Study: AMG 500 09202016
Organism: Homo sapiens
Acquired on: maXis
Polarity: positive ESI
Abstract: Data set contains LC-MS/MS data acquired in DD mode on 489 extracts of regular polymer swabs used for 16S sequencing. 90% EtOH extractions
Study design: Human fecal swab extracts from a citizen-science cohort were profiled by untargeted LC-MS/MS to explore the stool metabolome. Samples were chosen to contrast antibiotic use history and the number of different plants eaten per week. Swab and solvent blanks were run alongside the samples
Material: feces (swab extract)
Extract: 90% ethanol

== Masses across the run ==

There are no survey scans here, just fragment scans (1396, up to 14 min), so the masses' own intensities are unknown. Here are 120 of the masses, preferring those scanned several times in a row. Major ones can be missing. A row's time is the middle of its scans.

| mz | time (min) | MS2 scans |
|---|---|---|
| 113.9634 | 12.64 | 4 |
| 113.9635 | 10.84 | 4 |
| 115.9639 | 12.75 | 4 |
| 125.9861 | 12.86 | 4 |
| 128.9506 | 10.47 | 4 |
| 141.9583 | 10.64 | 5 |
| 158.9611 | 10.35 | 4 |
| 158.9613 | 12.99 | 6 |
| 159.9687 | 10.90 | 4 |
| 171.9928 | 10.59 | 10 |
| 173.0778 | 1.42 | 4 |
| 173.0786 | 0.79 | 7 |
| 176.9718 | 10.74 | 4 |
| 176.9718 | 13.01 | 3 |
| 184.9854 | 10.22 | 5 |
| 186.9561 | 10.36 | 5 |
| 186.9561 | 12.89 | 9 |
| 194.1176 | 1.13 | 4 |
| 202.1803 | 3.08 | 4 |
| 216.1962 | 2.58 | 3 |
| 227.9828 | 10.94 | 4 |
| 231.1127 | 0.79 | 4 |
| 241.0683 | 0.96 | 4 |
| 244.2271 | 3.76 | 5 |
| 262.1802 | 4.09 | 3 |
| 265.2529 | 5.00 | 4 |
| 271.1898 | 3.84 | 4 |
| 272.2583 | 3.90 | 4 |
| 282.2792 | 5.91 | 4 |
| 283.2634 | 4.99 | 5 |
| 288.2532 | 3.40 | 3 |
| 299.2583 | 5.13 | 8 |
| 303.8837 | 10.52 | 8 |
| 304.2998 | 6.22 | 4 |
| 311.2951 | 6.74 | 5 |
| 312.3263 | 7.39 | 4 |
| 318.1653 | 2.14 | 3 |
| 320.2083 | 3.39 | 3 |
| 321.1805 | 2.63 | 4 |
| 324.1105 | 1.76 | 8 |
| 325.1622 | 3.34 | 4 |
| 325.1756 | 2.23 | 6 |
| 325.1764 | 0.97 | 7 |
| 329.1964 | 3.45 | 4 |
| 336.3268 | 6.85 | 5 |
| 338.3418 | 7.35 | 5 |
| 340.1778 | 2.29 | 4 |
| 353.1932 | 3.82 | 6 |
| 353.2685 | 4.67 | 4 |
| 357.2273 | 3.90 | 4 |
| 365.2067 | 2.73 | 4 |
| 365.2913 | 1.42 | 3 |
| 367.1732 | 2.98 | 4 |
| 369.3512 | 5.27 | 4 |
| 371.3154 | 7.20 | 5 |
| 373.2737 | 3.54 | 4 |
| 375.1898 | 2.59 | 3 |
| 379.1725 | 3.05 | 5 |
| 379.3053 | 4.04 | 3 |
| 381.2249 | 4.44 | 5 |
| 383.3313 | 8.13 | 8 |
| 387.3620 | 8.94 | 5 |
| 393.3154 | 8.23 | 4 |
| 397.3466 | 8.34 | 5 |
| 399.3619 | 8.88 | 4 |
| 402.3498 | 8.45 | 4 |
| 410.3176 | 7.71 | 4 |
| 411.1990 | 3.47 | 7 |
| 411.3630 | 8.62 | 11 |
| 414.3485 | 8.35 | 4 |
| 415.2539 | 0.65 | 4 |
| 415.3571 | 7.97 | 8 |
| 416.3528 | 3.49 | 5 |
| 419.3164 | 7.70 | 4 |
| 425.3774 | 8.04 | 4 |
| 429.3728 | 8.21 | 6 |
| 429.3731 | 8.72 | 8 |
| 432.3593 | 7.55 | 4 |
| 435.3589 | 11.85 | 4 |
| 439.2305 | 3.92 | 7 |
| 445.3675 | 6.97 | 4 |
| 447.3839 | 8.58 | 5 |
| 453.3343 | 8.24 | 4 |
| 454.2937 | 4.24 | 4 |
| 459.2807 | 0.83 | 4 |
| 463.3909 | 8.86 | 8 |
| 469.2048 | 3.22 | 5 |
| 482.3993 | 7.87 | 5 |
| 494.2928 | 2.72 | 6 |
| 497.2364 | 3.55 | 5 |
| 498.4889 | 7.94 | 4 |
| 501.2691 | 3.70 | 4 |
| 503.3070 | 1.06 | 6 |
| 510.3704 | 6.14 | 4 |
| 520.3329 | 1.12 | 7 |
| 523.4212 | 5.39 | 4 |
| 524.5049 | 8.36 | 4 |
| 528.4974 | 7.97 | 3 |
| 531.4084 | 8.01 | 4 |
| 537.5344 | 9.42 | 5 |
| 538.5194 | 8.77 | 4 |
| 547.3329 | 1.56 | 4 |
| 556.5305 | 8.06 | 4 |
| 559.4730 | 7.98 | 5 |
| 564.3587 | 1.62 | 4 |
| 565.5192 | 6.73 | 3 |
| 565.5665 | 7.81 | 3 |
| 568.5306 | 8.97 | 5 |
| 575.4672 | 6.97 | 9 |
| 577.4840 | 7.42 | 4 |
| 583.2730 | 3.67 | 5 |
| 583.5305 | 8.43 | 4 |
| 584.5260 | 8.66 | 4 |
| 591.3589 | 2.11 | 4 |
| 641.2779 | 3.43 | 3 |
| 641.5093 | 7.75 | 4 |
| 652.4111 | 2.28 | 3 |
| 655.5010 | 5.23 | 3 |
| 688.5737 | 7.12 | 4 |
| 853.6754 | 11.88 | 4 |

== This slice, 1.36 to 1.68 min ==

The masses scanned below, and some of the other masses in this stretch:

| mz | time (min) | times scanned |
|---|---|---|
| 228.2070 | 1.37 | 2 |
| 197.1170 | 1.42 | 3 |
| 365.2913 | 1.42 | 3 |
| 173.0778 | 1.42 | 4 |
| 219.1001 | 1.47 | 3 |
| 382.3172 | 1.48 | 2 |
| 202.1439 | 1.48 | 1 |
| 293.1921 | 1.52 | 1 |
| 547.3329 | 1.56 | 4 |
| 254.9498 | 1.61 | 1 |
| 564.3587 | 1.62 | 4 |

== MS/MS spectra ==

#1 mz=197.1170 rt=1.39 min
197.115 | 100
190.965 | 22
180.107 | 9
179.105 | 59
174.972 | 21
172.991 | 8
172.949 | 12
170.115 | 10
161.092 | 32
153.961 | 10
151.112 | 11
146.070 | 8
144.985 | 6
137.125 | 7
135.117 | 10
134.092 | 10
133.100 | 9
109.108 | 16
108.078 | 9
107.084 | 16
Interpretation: Precursor loses H2O to 179.105, CH2O2 to 151.112, CH2O2 + H2O to 133.100. Fragments with one fitting formula: 151.112 C10H15O+, 135.117 C10H15+.

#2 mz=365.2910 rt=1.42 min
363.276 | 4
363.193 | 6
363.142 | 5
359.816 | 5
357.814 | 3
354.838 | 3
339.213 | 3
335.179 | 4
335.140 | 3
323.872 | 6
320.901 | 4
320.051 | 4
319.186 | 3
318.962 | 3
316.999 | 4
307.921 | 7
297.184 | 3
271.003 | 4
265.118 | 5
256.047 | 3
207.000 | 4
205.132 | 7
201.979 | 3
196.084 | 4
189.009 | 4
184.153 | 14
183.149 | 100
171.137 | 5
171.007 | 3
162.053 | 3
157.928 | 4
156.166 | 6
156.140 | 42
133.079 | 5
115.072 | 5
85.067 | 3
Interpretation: Best ion formula, uncertain: C20H37N4O2+. Estimated probability 0.60.
Peaks: m/z 171.137 C10H19O2+; m/z 183.149 C10H19N2O+; m/z 205.132 C12H17N2O+

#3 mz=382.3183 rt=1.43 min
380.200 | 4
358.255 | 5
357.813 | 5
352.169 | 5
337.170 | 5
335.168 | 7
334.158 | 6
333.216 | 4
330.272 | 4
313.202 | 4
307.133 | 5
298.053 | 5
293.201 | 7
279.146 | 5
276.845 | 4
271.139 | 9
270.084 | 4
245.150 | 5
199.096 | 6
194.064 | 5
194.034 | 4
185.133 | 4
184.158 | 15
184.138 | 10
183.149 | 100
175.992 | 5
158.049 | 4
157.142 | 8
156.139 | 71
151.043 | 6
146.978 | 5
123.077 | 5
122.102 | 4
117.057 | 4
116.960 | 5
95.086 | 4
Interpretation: Best ion formula, uncertain: C20H40N5O2+. This ion alone may not settle the call. Estimated probability 0.53.
Peaks: m/z 95.086 C7H11+; m/z 156.139 C9H18NO+; m/z 183.149 C10H19N2O+

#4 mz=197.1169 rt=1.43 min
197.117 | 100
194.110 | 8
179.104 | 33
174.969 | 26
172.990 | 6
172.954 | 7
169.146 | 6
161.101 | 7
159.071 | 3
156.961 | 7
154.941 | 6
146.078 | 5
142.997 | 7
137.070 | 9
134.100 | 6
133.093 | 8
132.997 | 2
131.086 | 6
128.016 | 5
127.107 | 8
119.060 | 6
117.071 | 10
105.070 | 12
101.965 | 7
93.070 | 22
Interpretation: Likely formula C11H16O3 ([M+H]+, ion C11H17O3+).

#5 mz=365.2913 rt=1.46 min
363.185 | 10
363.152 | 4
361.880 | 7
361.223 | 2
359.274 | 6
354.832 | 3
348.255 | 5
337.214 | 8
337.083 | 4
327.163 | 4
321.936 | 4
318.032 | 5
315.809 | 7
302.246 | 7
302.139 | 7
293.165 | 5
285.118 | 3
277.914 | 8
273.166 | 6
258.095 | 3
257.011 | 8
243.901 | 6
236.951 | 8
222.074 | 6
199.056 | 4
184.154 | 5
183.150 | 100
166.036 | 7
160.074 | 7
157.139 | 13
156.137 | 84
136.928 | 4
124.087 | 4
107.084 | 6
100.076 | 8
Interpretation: Best ion formula, uncertain: C20H37N4O2+. This ion alone may not settle the call. Estimated probability 0.53.
Peaks: m/z 100.076 C5H10NO+; m/z 124.087 C6H10N3+; m/z 156.137 C9H18NO+; m/z 183.150 C10H19N2O+

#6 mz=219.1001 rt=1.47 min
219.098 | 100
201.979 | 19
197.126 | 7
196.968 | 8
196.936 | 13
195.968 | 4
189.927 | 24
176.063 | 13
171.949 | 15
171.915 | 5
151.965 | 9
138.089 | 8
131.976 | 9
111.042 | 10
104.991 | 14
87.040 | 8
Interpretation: Comes out with scan 4, and the two masses fit one molecule, C11H16O3, as [M+H]+ there and [M+Na]+ here. That would make the ion C11H16NaO3+.

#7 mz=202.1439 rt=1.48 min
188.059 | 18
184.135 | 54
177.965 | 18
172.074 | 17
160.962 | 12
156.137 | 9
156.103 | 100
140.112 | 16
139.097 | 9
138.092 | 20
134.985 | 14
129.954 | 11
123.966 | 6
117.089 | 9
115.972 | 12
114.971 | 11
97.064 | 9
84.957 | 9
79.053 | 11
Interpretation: Likely formula C10H19NO3 ([M+H]+, ion C10H20NO3+).

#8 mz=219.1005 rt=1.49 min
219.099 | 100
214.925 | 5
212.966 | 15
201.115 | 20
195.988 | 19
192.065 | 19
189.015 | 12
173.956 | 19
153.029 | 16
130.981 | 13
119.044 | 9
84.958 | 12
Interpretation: Appears at about the same time as scan 4, and together they fit one molecule, C11H16O3, as [M+H]+ there and [M+Na]+ here. The ion is then C11H16NaO3+.

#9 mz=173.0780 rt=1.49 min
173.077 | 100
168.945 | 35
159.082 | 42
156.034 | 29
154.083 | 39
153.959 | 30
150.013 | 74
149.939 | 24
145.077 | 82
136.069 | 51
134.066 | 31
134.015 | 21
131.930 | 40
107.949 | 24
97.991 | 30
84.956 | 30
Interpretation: Composition C6H14NaO4+; not identified further. This ion alone may not settle the call. Some main peaks are unassigned, so the spectrum may be mixed.

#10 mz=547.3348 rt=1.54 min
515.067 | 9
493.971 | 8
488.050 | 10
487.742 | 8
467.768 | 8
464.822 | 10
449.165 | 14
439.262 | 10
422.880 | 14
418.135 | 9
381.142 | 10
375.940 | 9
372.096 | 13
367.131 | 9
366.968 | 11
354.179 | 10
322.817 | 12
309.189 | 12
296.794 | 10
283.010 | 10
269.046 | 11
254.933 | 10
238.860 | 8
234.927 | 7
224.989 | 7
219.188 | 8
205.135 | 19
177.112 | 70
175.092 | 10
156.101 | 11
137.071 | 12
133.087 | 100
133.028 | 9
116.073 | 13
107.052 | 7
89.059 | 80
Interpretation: Best ion formula, uncertain: C24H51O13+.

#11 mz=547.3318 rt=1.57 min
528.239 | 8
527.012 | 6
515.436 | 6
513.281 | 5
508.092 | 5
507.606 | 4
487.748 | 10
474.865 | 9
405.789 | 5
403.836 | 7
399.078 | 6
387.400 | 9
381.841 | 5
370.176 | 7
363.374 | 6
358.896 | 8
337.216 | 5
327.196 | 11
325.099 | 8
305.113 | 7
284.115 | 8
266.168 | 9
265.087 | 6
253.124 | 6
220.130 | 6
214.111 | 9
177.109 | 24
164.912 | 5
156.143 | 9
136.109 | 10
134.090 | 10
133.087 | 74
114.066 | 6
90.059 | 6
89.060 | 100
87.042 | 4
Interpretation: [M+H]+ of C24H50O13, probably dodecaethylene glycol, OCCOCCOCCOCCOCCOCCOCCOCCOCCOCCOCCOCCO.

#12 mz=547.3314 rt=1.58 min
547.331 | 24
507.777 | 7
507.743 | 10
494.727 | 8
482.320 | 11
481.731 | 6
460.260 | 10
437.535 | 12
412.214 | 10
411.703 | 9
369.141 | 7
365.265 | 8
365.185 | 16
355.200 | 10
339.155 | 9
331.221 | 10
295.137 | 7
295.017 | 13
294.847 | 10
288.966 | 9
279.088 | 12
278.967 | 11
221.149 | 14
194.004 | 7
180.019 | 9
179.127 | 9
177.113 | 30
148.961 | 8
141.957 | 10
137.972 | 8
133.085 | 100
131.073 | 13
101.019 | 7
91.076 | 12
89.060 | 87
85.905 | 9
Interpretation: [M+H]+ of C24H50O13, probably dodecaethylene glycol, OCCOCCOCCOCCOCCOCCOCCOCCOCCOCCOCCOCCO. This scan alone may not settle the call. Estimated probability 0.78.
Ranked candidates for C24H50O13 [M+H]+: dodecaethylene glycol, OCCOCCOCCOCCOCCOCCOCCOCCOCCOCCOCCOCCO (0.78); something else (0.22)
Peaks: m/z 89.060 C4H9O2+ (piece *CCOCCO); m/z 91.076 C4H11O2+ (piece *CCOCCO); m/z 133.085 C6H13O3+ (piece *CCOCCOCCO); m/z 177.113 C8H17O4+ (piece *CCOCCOCCOCCO); m/z 179.127 C8H19O4+ (piece *CCOCCOCCOCCO); m/z 295.137 C12H23O8+; m/z 547.331 C24H51O13+ precursor

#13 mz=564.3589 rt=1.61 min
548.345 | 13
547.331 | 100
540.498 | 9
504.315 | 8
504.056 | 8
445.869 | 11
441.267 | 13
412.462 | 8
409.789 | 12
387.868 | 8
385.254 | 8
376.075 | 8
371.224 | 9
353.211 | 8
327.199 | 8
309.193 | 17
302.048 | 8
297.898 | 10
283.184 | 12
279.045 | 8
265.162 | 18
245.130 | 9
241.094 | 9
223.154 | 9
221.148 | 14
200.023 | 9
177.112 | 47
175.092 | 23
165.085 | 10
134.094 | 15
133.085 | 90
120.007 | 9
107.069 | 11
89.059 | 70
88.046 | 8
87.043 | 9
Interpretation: Elutes with scan 11, and together they fit one molecule, C24H50O13, as [M+H]+ there and [M+NH4]+ here. [M+NH4]+ of C24H50O13, probably dodecaethylene glycol, OCCOCCOCCOCCOCCOCCOCCOCCOCCOCCOCCOCCO. Estimated probability 0.83. Likely class: Organooxygen compounds.
Ranked candidates for C24H50O13 [M+NH4]+: dodecaethylene glycol, OCCOCCOCCOCCOCCOCCOCCOCCOCCOCCOCCOCCO (0.83); something else (0.17)
Peaks: m/z 87.043 C4H7O2+; m/z 89.059 C4H9O2+ (piece *CCOCCO); m/z 107.069 C4H11O3+ (piece *OCCOCCO); m/z 133.085 C6H13O3+ (piece *CCOCCOCCO); m/z 177.112 C8H17O4+ (piece *CCOCCOCCOCCO); m/z 223.154 C10H23O5+ (piece *CCOCCOCCOCCOCCO); m/z 309.193 C17H27NO4+•; m/z 327.199 C14H31O8+ (piece *OCCOCCOCCOCCOCCOCCOCCO); m/z 547.331 C24H51O13+

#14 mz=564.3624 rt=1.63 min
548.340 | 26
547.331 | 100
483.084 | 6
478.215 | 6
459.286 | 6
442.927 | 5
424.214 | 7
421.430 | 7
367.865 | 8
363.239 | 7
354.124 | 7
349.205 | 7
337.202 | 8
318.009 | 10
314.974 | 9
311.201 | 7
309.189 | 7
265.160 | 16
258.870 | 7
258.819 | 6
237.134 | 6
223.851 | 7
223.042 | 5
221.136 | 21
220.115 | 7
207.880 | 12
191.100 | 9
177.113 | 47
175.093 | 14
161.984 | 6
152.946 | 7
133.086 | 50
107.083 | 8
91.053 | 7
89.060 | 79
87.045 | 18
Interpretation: Comes out with scan 11, and the two masses fit one molecule, C24H50O13, as [M+H]+ there and [M+NH4]+ here. [M+NH4]+ of C24H50O13, probably dodecaethylene glycol, OCCOCCOCCOCCOCCOCCOCCOCCOCCOCCOCCOCCO. This scan alone may not settle the call. Estimated probability 0.77.
Ranked candidates for C24H50O13 [M+NH4]+: dodecaethylene glycol, OCCOCCOCCOCCOCCOCCOCCOCCOCCOCCOCCOCCO (0.77); COC(COCCOCCOCCOCCOCCOCCOCCOCCOCCOCCO)OC (0.07); OCCOCCOCCOCCOCCOCCCCOCCOCCOCCOCCOCCOO (0.04); something else (0.12)
Peaks: m/z 87.045 C4H7O2+; m/z 89.060 C4H9O2+ (piece *CCOCCO); m/z 91.053 C7H7+; m/z 133.086 C6H13O3+ (piece *CCOCCOCCO); m/z 177.113 C8H17O4+ (piece *CCOCCOCCOCCO); m/z 237.134 C10H21O6+ (piece *OCCOCCOCCOCCOCCO); m/z 265.160 C19H21O+; m/z 309.189 C14H29O7+ (piece *CCOCCOCCOCCOCCOCCOCCO); m/z 547.331 C24H51O13+

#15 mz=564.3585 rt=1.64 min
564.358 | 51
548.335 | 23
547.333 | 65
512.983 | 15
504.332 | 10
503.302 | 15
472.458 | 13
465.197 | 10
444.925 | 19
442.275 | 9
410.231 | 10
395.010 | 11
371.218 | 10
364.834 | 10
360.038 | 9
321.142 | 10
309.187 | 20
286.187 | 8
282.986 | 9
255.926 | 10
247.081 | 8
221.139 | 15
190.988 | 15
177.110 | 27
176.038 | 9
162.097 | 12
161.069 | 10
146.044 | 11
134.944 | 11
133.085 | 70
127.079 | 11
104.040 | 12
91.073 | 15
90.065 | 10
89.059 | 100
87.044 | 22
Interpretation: Appears at about the same time as scan 11, and together they fit one molecule, C24H50O13, as [M+H]+ there and [M+NH4]+ here. [M+NH4]+ of C24H50O13, probably dodecaethylene glycol, OCCOCCOCCOCCOCCOCCOCCOCCOCCOCCOCCOCCO. Estimated probability 0.83. Likely class: Organooxygen compounds.
Ranked candidates for C24H50O13 [M+NH4]+: dodecaethylene glycol, OCCOCCOCCOCCOCCOCCOCCOCCOCCOCCOCCOCCO (0.83); COC(COCCOCCOCCOCCOCCOCCOCCOCCOCCOCCO)OC (0.08); OCCOCCOCCOCCOCCOCCCCOCCOCCOCCOCCOCCOO (0.04); something else (0.05)
Peaks: m/z 87.044 C4H7O2+; m/z 89.059 C4H9O2+ (piece *CCOCCO); m/z 133.085 C6H13O3+ (piece *CCOCCOCCO); m/z 221.139 C10H21O5+ (piece *CCOCCOCCOCCOCCO); m/z 247.081 C10H15O7+; m/z 547.333 C24H51O13+; m/z 564.358 C24H54NO13+ precursor

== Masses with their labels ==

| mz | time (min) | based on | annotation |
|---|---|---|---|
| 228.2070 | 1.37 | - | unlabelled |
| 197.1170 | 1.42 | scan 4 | probably C11H16O3 [M+H]+ |
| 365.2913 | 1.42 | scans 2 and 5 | tentatively C20H37N4O2+ |
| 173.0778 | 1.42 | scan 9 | probably C6H14NaO4+ (the spectrum may be mixed) |
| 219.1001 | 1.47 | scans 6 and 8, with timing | probably [M+Na]+ of the molecule that gives 197.1170 (C11H16O3) |
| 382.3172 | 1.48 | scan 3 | tentatively C20H40N5O2+ |
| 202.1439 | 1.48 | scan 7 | probably C10H19NO3 [M+H]+ |
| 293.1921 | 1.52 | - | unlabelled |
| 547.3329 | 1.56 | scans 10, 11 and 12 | likely dodecaethylene glycol, C24H50O13 [M+H]+, usually a lab contaminant |
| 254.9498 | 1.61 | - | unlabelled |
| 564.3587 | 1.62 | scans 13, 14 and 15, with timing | probably [M+NH4]+ of the molecule that gives 547.3329 (likely dodecaethylene glycol), usually a lab contaminant |

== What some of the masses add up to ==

- At 1.42 min, 2 masses probably come from one molecule, C11H16O3: 197.1170 [M+H]+ and 219.1001 [M+Na]+.
- At 1.56 min, 2 masses probably come from one molecule, likely dodecaethylene glycol (C24H50O13), usually a lab contaminant: 547.3329 [M+H]+ and 564.3587 [M+NH4]+.